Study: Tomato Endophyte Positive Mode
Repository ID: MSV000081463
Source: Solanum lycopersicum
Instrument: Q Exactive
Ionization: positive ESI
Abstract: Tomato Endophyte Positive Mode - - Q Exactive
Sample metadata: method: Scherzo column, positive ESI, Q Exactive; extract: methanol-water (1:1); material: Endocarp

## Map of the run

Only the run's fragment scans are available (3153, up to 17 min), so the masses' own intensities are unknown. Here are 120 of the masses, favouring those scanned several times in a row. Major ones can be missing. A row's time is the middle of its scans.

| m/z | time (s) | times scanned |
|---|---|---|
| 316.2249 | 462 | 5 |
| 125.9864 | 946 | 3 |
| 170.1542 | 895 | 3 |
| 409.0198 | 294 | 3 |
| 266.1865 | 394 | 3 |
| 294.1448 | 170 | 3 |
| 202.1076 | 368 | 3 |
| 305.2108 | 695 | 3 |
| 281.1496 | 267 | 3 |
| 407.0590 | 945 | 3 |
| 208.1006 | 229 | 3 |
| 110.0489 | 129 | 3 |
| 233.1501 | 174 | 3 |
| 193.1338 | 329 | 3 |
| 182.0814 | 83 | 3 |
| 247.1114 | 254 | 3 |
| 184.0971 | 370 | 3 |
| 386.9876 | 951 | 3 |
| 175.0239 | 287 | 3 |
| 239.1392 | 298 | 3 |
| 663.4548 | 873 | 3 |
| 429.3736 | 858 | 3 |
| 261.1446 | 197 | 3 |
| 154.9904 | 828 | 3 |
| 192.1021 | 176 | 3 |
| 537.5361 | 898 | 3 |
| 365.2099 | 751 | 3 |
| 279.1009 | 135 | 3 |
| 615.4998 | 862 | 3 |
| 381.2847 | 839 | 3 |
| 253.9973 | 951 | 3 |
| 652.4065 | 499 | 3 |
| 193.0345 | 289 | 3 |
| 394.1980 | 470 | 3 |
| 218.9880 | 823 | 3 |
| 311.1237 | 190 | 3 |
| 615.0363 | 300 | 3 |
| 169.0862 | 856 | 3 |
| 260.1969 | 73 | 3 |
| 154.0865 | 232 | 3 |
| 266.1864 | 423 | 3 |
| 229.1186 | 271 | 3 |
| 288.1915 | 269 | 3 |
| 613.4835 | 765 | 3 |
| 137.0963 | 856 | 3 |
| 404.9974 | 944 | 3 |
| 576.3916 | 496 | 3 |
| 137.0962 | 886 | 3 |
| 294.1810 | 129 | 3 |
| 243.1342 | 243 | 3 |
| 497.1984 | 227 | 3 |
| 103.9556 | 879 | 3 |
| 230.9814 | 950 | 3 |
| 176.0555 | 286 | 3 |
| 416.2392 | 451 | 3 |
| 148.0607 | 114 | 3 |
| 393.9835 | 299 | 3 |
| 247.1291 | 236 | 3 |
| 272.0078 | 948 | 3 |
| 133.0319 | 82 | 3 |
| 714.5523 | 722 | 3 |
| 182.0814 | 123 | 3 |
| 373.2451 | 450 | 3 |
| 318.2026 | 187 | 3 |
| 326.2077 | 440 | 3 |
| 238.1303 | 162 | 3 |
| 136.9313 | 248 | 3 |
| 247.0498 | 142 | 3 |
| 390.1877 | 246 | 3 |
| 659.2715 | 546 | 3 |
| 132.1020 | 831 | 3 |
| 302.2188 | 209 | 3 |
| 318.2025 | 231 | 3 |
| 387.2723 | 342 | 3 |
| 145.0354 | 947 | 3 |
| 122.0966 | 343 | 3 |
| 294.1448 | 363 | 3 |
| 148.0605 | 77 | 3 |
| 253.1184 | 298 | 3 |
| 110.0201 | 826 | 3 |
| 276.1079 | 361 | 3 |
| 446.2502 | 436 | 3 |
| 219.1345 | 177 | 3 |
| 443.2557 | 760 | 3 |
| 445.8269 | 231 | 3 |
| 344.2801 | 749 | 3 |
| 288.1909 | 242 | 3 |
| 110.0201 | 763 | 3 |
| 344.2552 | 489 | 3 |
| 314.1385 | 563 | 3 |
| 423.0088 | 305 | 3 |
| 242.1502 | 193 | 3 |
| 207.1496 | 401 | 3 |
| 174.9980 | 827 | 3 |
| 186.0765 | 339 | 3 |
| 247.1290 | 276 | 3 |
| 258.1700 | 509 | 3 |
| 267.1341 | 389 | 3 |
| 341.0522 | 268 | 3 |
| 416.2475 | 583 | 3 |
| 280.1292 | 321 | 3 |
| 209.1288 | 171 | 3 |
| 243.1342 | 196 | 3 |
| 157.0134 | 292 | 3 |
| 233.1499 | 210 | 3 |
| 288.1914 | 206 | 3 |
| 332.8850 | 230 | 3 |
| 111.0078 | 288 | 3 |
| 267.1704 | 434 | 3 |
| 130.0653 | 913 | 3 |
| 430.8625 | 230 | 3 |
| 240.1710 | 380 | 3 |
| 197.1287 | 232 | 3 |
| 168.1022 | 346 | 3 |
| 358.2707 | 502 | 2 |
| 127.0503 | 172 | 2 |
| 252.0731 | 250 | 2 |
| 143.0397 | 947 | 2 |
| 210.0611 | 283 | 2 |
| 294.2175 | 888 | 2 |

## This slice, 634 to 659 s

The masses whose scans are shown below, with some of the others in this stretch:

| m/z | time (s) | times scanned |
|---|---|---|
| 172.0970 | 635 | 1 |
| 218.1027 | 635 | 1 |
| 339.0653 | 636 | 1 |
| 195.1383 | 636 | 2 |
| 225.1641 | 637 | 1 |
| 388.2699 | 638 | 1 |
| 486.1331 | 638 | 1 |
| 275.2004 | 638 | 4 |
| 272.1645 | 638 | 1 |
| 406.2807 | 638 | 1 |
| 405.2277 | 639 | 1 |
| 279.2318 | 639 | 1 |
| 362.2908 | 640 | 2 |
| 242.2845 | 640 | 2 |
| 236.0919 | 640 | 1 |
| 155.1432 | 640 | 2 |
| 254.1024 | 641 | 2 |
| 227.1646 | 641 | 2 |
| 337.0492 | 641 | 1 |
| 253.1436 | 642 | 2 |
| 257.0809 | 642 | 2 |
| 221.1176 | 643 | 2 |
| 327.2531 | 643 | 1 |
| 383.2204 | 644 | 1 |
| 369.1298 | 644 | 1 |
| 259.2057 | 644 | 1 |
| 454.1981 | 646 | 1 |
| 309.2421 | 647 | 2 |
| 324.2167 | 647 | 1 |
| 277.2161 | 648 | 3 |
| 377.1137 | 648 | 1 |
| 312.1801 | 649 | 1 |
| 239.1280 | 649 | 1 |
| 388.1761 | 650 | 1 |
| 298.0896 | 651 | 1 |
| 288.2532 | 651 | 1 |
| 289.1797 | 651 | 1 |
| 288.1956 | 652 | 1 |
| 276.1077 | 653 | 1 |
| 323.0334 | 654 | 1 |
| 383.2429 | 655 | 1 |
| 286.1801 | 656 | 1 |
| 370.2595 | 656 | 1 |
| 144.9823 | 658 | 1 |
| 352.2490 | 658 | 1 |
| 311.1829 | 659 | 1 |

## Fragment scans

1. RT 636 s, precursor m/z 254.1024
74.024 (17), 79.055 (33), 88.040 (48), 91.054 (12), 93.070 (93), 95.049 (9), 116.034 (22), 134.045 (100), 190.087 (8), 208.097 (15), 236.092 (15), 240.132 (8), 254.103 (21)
Level 3: related to the [M+H]+ ion of Phenylacetylaspartic acid, O=C(O)CC(NC(=O)Cc1ccccc1)C(=O)O, with +H2 (+2.0157 Da). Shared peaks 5, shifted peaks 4. Formula C12H15NO5, [M+H]+. Most simply two more hydrogens (a reduced form), position undetermined. The formula is firmer than the structure.
Peak formulas, by exact mass: 254.103 C12H16NO5+ (precursor); 236.092 C12H14NO4+ (H2O lost); 208.097 C11H14NO3+ (CH2O2 lost); 134.045 C4H8NO4+; 116.034 C4H6NO3+; 93.070 C7H9+; 91.054 C7H7+; 88.040 C3H6NO2+; 74.024 C2H4NO2+

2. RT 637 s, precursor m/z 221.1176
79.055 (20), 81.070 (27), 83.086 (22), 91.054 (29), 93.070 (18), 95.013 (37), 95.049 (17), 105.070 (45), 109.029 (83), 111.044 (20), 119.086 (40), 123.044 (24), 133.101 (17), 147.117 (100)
Composition C13H17O3+; not identified further. Estimated probability 1.00.
Peak formulas, by exact mass: 147.117 C11H15+ (C2H2O3 lost); 133.101 C10H13+ (C3H4O3 lost); 123.044 C7H7O2+ (C6H10O lost); 119.086 C9H11+; 111.044 C6H7O2+; 109.029 C6H5O2+; 105.070 C8H9+; 95.049 C6H7O+; 95.013 C5H3O2+; 93.070 C7H9+; 91.054 C7H7+; 83.086 C6H11+; 81.070 C6H9+; 79.055 C6H7+

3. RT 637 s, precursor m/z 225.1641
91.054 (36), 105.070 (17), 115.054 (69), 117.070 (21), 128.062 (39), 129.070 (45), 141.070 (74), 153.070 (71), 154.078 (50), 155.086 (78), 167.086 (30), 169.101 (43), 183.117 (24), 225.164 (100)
Composition C17H21+; not identified further. Estimated probability 1.00.
Peak formulas, by exact mass: 225.164 C17H21+ (precursor); 183.117 C14H15+ (C3H6 lost); 169.101 C13H13+ (C4H8 lost); 167.086 C13H11+ (C4H10 lost); 155.086 C12H11+ (C5H10 lost); 154.078 C12H10+•; 153.070 C12H9+ (C5H12 lost); 141.070 C11H9+ (C6H12 lost); 129.070 C10H9+ (C7H12 lost); 128.062 C10H8+•; 117.070 C9H9+; 115.054 C9H7+; 105.070 C8H9+; 91.054 C7H7+

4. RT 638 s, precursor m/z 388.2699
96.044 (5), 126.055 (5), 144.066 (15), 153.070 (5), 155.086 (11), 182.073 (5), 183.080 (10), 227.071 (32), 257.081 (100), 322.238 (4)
Composition C20H38NO6+; not identified further. This ion alone may not settle the call. Much of the strong signal is not assigned to this ion.

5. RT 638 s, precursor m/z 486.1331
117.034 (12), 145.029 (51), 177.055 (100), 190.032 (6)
Tentative formulas, best first: C31H20NO5+, score 0.36; C23H24N3O7S+, score 0.31.

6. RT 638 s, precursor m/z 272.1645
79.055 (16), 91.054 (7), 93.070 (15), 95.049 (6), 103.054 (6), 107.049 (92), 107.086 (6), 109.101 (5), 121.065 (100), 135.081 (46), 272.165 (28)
Level 3: related to FA 10:3 amide of tyramine, with -CH2 (-14.0157 Da). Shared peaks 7, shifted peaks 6. Likely C17H21NO2, observed as [M+H]+. The link is tentative.
Peak formulas, by exact mass: 272.165 C17H22NO2+ (precursor); 135.081 C9H11O+; 121.065 C8H9O+; 109.101 C8H13+; 107.086 C8H11+; 107.049 C7H7O+; 103.054 C8H7+; 95.049 C6H7O+; 93.070 C7H9+; 91.054 C7H7+; 79.055 C6H7+

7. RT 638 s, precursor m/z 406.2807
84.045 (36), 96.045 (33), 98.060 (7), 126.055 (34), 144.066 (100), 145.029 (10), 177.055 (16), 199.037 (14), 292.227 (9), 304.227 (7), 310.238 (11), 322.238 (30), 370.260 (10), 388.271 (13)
C20H40NO7+; most likely C20H39NO7 as [M+H]+. No structure assigned. Estimated probability 0.96.
Peak formulas, by exact mass: 388.271 C20H38NO6+ (H2O lost); 370.260 C20H36NO5+ (2 H2O lost); 322.238 C19H32NO3+; 310.238 C18H32NO3+; 304.227 C19H30NO2+; 292.227 C18H30NO2+; 177.055 C10H9O3+; 145.029 C9H5O2+; 144.066 C6H10NO3+; 126.055 C6H8NO2+; 98.060 C5H8NO+; 96.045 C5H6NO+; 84.045 C4H6NO+
Possible structures for C20H39NO7 [M+H]+ (probability): 0.15 CCCCCCCCCCCC(O)CC(=O)NC(C=O)C(O)C(O)C(O)CO; 0.06 CCCCCCCCCCCC(O)CC(=O)NC1C(O)OC(CO)C(O)C1O (in silico); 0.04 CCCCCCCCCCCCC(O)C(=O)NC(C=O)C(O)C(O)C(O)CO; 0.75 other

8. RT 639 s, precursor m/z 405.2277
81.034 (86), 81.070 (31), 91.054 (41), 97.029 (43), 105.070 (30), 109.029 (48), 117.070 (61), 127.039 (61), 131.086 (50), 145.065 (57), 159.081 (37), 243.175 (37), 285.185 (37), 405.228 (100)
Composition C23H33O6+; not identified further. Estimated probability 0.99.
Peak formulas, by exact mass: 405.228 C23H33O6+ (precursor); 285.185 C19H25O2+; 243.175 C17H23O+; 159.081 C11H11O+; 145.065 C10H9O+; 131.086 C10H11+; 127.039 C6H7O3+; 117.070 C9H9+; 109.029 C6H5O2+; 105.070 C8H9+; 97.029 C5H5O2+; 91.054 C7H7+; 81.070 C6H9+; 81.034 C5H5O+

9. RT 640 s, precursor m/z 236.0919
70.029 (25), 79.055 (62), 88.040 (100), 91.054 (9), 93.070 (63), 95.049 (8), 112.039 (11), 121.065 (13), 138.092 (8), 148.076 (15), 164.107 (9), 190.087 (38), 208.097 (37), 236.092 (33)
Elutes with scan 1, and together they fit one molecule, C12H15NO5, as [M+H]+ there and [M+H-H2O]+ here. The ion is then C12H14NO4+.
Peak formulas, by exact mass: 236.092 C12H14NO4+ (precursor); 208.097 C11H14NO3+ (CO lost); 190.087 C11H12NO2+ (CH2O2 lost); 164.107 C10H14NO+ (C2O3 lost); 148.076 C9H10NO+ (C3H4O3 lost); 138.092 C8H12NO+ (C4H2O3 lost); 121.065 C8H9O+; 112.039 C5H6NO2+; 95.049 C6H7O+; 93.070 C7H9+; 91.054 C7H7+; 88.040 C3H6NO2+; 79.055 C6H7+; 70.029 C3H4NO+

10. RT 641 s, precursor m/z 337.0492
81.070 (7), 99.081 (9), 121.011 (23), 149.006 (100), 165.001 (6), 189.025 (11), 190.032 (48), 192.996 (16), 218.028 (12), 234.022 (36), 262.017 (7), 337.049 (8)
C14H13N2O6S+; most likely C14H12N2O6S as [M+H]+. No structure assigned. Estimated probability 0.98. Likely class: Carboxylic acids and derivatives.
Peak formulas, by exact mass: 337.049 C14H13N2O6S+ (precursor); 262.017 C12H8NO4S+ (C2H5NO2 lost); 234.022 C11H8NO3S+; 218.028 C11H8NO2S+; 192.996 C9H5O3S+; 190.032 C10H8NOS+; 189.025 C10H7NOS+•; 165.001 C8H5O2S+; 149.006 C8H5OS+; 121.011 C7H5S+; 81.070 C6H9+

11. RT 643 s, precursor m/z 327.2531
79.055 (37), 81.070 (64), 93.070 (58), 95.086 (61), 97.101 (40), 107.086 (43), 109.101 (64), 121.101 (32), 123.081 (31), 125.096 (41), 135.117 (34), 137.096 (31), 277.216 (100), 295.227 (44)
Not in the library, but it fragments like methyl (2E,6E,10R)-10,11-dihydroxy-3,7,11-trimethyldodeca-2,6-dienoate (COC(=O)C=C(C)CCC=C(C)CCC(O)C(C)(C)O) offset by +42.0470 = +C3H6. (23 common, 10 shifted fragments) Ion C19H35O4+, neutral C19H34O4. The link is tentative.
Peak formulas, by exact mass: 295.227 C18H31O3+ (CH4O lost); 277.216 C18H29O2+; 137.096 C9H13O+; 135.117 C10H15+; 125.096 C8H13O+; 123.081 C8H11O+; 121.101 C9H13+; 109.101 C8H13+; 107.086 C8H11+; 97.101 C7H13+; 95.086 C7H11+; 93.070 C7H9+; 81.070 C6H9+; 79.055 C6H7+

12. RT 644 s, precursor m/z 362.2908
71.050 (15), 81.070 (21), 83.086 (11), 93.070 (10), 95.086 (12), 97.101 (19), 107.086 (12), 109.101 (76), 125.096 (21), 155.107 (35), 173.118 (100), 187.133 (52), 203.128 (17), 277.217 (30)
Probably FA 19:1;O3, C19H36O5, as [M+NH4]+. Estimated probability 0.80.
Peak formulas, by exact mass: 277.217 C18H29O2+; 203.128 C10H19O4+; 187.133 C10H19O3+; 173.118 C9H17O3+; 155.107 C9H15O2+; 125.096 C8H13O+; 109.101 C8H13+; 107.086 C8H11+; 97.101 C7H13+; 95.086 C7H11+; 93.070 C7H9+; 83.086 C6H11+; 81.070 C6H9+; 71.050 C4H7O+

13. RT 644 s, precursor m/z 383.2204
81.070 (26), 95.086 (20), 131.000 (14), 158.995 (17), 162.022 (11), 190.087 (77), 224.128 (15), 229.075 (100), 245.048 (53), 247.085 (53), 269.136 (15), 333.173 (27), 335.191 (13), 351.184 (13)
Elutes with scan 12, and the two masses fit one molecule, C19H36O5, as [M+NH4]+ there and [M+K]+ here. Without that clue: Low-mass fragments fit 95.086 C7H11+, 81.070 C6H9+.

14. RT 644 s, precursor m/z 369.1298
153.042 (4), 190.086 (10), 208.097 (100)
Formula only (level 4): C16H20N2O8, [M+H]+.
Peak formulas, by exact mass: 208.097 C11H14NO3+; 190.086 C11H12NO2+

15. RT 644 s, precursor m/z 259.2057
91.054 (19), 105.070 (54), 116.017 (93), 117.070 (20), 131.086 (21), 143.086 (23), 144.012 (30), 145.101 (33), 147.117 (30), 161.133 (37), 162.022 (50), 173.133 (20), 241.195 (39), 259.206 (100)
Composition C18H27O+; not identified further. Estimated probability 1.00.
Peak formulas, by exact mass: 259.206 C18H27O+ (precursor); 241.195 C18H25+ (H2O lost); 173.133 C13H17+ (C5H10O lost); 161.133 C12H17+ (C6H10O lost); 147.117 C11H15+; 145.101 C11H13+; 143.086 C11H11+; 131.086 C10H11+; 117.070 C9H9+; 105.070 C8H9+; 91.054 C7H7+

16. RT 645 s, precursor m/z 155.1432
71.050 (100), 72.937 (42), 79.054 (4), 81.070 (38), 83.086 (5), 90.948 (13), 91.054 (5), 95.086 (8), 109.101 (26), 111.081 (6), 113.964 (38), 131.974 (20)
C10H19O+; most likely C10H18O as [M+H]+. No structure assigned. Estimated probability 0.98.
Peak formulas, by exact mass: 111.081 C7H11O+ (C3H8 lost); 109.101 C8H13+ (C2H6O lost); 95.086 C7H11+ (C3H8O lost); 83.086 C6H11+ (C4H8O lost); 81.070 C6H9+ (C4H10O lost); 79.054 C6H7+; 71.050 C4H7O+ (C6H12 lost)
Possible structures for C10H18O [M+H]+ (probability): 0.36 dec-3-en-2-one, CCCCCCC=CC(C)=O; 0.08 dec-2-enal, CCCCCCCC=CC=O; 0.08 Linalool, C=CC(C)(O)CCC=C(C)C; 0.48 other

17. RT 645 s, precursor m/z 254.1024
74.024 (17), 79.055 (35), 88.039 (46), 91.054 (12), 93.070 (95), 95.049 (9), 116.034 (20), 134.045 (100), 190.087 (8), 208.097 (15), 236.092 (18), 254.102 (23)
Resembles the [M+H]+ spectrum of Phenylacetylaspartic acid (O=C(O)CC(NC(=O)Cc1ccccc1)C(=O)O, m/z 252.0866); the precursor differs by +H2. 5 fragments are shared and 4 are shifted. Formula C12H15NO5, [M+H]+. Likely change: two more hydrogens (a reduced form). The scaffold is a hypothesis.
Peak formulas, by exact mass: 254.102 C12H16NO5+ (precursor); 236.092 C12H14NO4+ (H2O lost); 208.097 C11H14NO3+ (CH2O2 lost); 134.045 C4H8NO4+; 116.034 C4H6NO3+; 93.070 C7H9+; 91.054 C7H7+; 88.039 C3H6NO2+; 74.024 C2H4NO2+

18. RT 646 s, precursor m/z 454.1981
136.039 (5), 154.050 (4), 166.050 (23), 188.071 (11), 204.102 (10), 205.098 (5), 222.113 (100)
Tentative composition C24H28N3O6+. Estimated probability 0.75.
Peak formulas, by exact mass: 222.113 C12H16NO3+; 205.098 C11H13N2O2+; 204.102 C12H14NO2+; 188.071 C11H10NO2+; 166.050 C8H8NO3+; 154.050 C7H8NO3+; 136.039 C7H6NO2+

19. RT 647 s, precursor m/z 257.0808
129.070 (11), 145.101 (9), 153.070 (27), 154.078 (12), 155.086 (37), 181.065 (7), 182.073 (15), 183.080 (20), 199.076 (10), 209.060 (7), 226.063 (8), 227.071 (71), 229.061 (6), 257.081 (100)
Composition C15H13O4+; not identified further. Estimated probability 0.99.
Peak formulas, by exact mass: 257.081 C15H13O4+ (precursor); 227.071 C14H11O3+ (CH2O lost); 226.063 C14H10O3+•; 209.060 C14H9O2+ (CH4O2 lost); 199.076 C13H11O2+ (C2H2O2 lost); 183.080 C13H11O+ (C2H2O3 lost); 182.073 C13H10O+•; 181.065 C13H9O+ (C2H4O3 lost); 155.086 C12H11+; 154.078 C12H10+•; 153.070 C12H9+; 129.070 C10H9+

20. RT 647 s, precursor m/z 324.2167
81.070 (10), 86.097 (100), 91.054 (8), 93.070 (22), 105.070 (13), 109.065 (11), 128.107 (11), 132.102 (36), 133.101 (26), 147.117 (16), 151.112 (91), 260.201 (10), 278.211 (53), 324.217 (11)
[M+H]+, C18H29NO4, CCC=CCC1C(=O)CCC1CC(=O)NC(C(=O)O)C(C)CC, JA-L-Ile [level 2] Isomers are not excluded. Belongs to Organic acids and derivatives > Carboxylic acids and derivatives.
Peak formulas, by exact mass: 324.217 C18H30NO4+ (precursor); 278.211 C17H28NO2+ (CH2O2 lost); 260.201 C17H26NO+ (CH2O2 + H2O lost); 151.112 C10H15O+; 147.117 C11H15+; 133.101 C10H13+; 132.102 C6H14NO2+; 128.107 C7H14NO+; 109.065 C7H9O+; 105.070 C8H9+; 93.070 C7H9+; 91.054 C7H7+; 86.097 C5H12N+; 81.070 C6H9+

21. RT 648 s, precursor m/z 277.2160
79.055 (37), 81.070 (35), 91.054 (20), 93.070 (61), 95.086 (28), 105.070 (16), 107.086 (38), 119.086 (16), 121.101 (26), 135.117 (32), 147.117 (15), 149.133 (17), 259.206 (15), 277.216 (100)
Composition C18H29O2+; not identified further. Estimated probability 1.00.
Peak formulas, by exact mass: 277.216 C18H29O2+ (precursor); 259.206 C18H27O+ (H2O lost); 149.133 C11H17+; 147.117 C11H15+; 135.117 C10H15+; 121.101 C9H13+; 119.086 C9H11+; 107.086 C8H11+; 105.070 C8H9+; 95.086 C7H11+; 93.070 C7H9+; 91.054 C7H7+; 81.070 C6H9+; 79.055 C6H7+

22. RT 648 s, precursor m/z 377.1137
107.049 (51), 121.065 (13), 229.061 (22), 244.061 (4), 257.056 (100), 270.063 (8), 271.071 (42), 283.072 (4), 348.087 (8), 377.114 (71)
C21H17N2O5+; most likely C21H16N2O5 as [M+H]+. No structure assigned. Estimated probability 0.75.
Peak formulas, by exact mass: 377.114 C21H17N2O5+ (precursor); 348.087 C20H14NO5+ (CH3N lost); 283.072 C15H11N2O4+ (C6H6O lost); 271.071 C14H11N2O4+; 257.056 C13H9N2O4+; 244.061 C13H10NO4+; 229.061 C12H9N2O3+; 121.065 C8H9O+; 107.049 C7H7O+

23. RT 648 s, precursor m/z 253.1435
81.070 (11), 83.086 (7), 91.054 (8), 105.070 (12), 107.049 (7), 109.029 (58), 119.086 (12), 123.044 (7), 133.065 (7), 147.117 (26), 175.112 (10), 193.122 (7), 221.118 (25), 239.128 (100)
C14H21O4+; most likely C14H20O4 as [M+H]+. No structure assigned. Estimated probability 0.95.
Peak formulas, by exact mass: 239.128 C13H19O4+ (CH2 lost); 221.118 C13H17O3+ (CH4O lost); 193.122 C12H17O2+ (C2H4O2 lost); 175.112 C12H15O+ (C2H6O3 lost); 147.117 C11H15+; 133.065 C9H9O+; 123.044 C7H7O2+; 119.086 C9H11+; 109.029 C6H5O2+; 107.049 C7H7O+; 105.070 C8H9+; 91.054 C7H7+; 83.086 C6H11+; 81.070 C6H9+
Possible structures for C14H20O4 [M+H]+ (probability): 0.26 methyl 8-(5-formylfuran-2-yl)octanoate, COC(=O)CCCCCCCc1ccc(C=O)o1; 0.74 other

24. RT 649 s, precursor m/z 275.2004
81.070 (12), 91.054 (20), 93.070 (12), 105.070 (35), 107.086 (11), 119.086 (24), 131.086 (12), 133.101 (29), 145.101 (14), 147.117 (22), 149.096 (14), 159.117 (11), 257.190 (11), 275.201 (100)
Composition C18H27O2+; not identified further. Estimated probability 1.00. Likely class: Fatty Acyls.
Peak formulas, by exact mass: 275.201 C18H27O2+ (precursor); 257.190 C18H25O+ (H2O lost); 159.117 C12H15+; 149.096 C10H13O+; 147.117 C11H15+; 145.101 C11H13+; 133.101 C10H13+; 131.086 C10H11+; 119.086 C9H11+; 107.086 C8H11+; 105.070 C8H9+; 93.070 C7H9+; 91.054 C7H7+; 81.070 C6H9+

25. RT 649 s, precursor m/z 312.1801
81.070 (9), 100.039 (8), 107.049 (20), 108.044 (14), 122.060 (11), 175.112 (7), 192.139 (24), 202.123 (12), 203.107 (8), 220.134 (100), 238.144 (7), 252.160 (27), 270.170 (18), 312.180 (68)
Composition C16H26NO5+; not identified further. Estimated probability 0.95.
Peak formulas, by exact mass: 312.180 C16H26NO5+ (precursor); 270.170 C14H24NO4+ (C2H2O lost); 252.160 C14H22NO3+ (C2H4O2 lost); 238.144 C13H20NO3+ (C3H6O2 lost); 220.134 C13H18NO2+ (C3H8O3 lost); 203.107 C13H15O2+; 202.123 C13H16NO+; 192.139 C12H18NO+; 175.112 C12H15O+; 122.060 C7H8NO+; 108.044 C6H6NO+; 107.049 C7H7O+; 100.039 C4H6NO2+; 81.070 C6H9+

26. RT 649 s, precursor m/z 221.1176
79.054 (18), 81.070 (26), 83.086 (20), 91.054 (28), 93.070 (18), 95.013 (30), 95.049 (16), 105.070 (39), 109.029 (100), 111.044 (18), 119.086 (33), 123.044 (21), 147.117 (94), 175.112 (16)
Composition C13H17O3+; not identified further. Estimated probability 1.00.
Peak formulas, by exact mass: 175.112 C12H15O+ (CH2O2 lost); 147.117 C11H15+ (C2H2O3 lost); 123.044 C7H7O2+ (C6H10O lost); 119.086 C9H11+; 111.044 C6H7O2+; 109.029 C6H5O2+; 105.070 C8H9+; 95.049 C6H7O+; 95.013 C5H3O2+; 93.070 C7H9+; 91.054 C7H7+; 83.086 C6H11+; 81.070 C6H9+; 79.054 C6H7+

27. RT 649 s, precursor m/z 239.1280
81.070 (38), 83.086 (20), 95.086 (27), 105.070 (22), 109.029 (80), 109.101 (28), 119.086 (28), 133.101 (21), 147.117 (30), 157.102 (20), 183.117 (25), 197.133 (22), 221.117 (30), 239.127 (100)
Composition C13H19O4+; not identified further. Estimated probability 1.00.
Peak formulas, by exact mass: 239.127 C13H19O4+ (precursor); 221.117 C13H17O3+ (H2O lost); 157.102 C12H13+; 147.117 C11H15+ (C2H4O4 lost); 133.101 C10H13+; 119.086 C9H11+; 109.101 C8H13+; 109.029 C6H5O2+; 105.070 C8H9+; 95.086 C7H11+; 83.086 C6H11+; 81.070 C6H9+

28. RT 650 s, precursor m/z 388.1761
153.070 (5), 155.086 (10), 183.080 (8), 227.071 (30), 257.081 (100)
Composition C21H26NO6+; not identified further. Estimated probability 0.99.
Peak formulas, by exact mass: 257.081 C15H13O4+; 227.071 C14H11O3+; 183.080 C13H11O+; 155.086 C12H11+; 153.070 C12H9+

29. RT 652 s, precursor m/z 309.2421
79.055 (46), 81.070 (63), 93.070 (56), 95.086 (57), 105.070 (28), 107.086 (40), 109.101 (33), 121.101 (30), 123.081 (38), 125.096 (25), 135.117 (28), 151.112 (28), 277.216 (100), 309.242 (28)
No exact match. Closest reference: FA 18:3;O ([M+H]+ 295.2268), shifted by +14.0157 (+CH2). 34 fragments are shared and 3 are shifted. Likely C19H32O3, observed as [M+H]+. Likely change: one more CH2 (methylated form or homolog). The formula is firmer than the structure.
Peak formulas, by exact mass: 309.242 C19H33O3+ (precursor); 277.216 C18H29O2+ (CH4O lost); 151.112 C10H15O+; 135.117 C10H15+; 125.096 C8H13O+; 123.081 C8H11O+; 121.101 C9H13+; 109.101 C8H13+; 107.086 C8H11+; 105.070 C8H9+; 95.086 C7H11+; 93.070 C7H9+; 81.070 C6H9+; 79.055 C6H7+

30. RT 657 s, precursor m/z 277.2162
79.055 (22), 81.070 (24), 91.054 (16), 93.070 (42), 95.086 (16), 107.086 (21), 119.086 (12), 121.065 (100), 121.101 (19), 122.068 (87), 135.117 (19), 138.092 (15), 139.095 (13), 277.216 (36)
Composition C18H29O2+; not identified further. Estimated probability 1.00.
Peak formulas, by exact mass: 277.216 C18H29O2+ (precursor); 135.117 C10H15+; 121.101 C9H13+; 121.065 C8H9O+; 119.086 C9H11+; 107.086 C8H11+; 95.086 C7H11+; 93.070 C7H9+; 91.054 C7H7+; 81.070 C6H9+; 79.055 C6H7+

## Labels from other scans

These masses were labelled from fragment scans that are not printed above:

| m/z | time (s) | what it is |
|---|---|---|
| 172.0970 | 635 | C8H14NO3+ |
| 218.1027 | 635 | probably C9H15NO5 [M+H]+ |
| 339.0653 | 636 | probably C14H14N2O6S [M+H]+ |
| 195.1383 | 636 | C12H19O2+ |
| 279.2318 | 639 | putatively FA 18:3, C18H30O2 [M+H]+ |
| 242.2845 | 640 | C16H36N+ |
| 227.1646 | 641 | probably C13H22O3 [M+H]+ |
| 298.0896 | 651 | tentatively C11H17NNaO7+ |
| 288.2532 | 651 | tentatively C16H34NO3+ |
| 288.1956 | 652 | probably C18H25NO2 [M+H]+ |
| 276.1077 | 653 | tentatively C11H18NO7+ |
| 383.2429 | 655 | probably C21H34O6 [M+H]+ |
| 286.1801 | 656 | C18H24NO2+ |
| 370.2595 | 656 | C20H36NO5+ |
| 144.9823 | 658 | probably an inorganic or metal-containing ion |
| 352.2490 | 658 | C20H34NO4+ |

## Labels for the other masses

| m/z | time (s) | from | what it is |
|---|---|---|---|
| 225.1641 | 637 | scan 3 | C17H21+ |
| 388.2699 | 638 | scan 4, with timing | probably [M+H-H2O]+ of the molecule that gives 406.2807 (C20H39NO7) |
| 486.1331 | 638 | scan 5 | unlabelled |
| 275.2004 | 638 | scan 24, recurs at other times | C18H27O2+ (perhaps background, or a peak's tail) |
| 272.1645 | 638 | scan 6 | probably C17H21NO2 [M+H]+ |
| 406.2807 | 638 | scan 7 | probably C20H39NO7 [M+H]+ |
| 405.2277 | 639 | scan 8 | C23H33O6+ |
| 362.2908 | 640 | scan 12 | likely FA 19:1;O3, C19H36O5 [M+NH4]+ |
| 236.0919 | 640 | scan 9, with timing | probably [M+H-H2O]+ of the molecule that gives 254.1024 (C12H15NO5) |
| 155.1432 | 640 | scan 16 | probably C10H18O [M+H]+ |
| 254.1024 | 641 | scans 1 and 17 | probably C12H15NO5 [M+H]+ |
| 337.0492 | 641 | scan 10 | probably C14H12N2O6S [M+H]+ |
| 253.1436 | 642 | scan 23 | probably C14H20O4 [M+H]+ |
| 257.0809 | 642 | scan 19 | C15H13O4+ |
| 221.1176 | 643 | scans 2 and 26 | C13H17O3+ |
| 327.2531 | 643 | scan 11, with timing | probably [M+H-H2O]+ of the molecule that gives 362.2908 (likely FA 19:1;O3) |
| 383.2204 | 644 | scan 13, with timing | probably [M+K]+ of the molecule that gives 362.2908 (likely FA 19:1;O3) |
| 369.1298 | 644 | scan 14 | probably C16H20N2O8 [M+H]+ |
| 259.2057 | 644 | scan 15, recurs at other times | C18H27O+ (perhaps background, or a peak's tail) |
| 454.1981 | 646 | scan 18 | tentatively C24H28N3O6+ |
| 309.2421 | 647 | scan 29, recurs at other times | probably C19H32O3 [M+H]+ (perhaps background, or a peak's tail) |
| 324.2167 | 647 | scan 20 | putatively JA-L-Ile or an isomer, C18H29NO4 [M+H]+ |
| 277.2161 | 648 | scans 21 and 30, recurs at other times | C18H29O2+ (perhaps background, or a peak's tail) |
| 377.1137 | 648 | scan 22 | probably C21H16N2O5 [M+H]+ |
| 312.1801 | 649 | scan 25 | C16H26NO5+ |
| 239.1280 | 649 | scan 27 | C13H19O4+ |
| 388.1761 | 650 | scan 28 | C21H26NO6+ |
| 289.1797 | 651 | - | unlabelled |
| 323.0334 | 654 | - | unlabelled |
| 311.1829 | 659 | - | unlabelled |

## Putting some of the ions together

- At 638 s, 2 masses probably come from one molecule, C20H39NO7: 406.2807 [M+H]+ and 388.2699 [M+H-H2O]+.
- At 640 s, 3 masses probably come from one molecule, likely FA 19:1;O3 (C19H36O5): 362.2908 [M+NH4]+, 383.2204 [M+K]+ and 327.2531 [M+H-H2O]+.
- At 641 s, 2 masses probably come from one molecule, C12H15NO5: 254.1024 [M+H]+ and 236.0919 [M+H-H2O]+.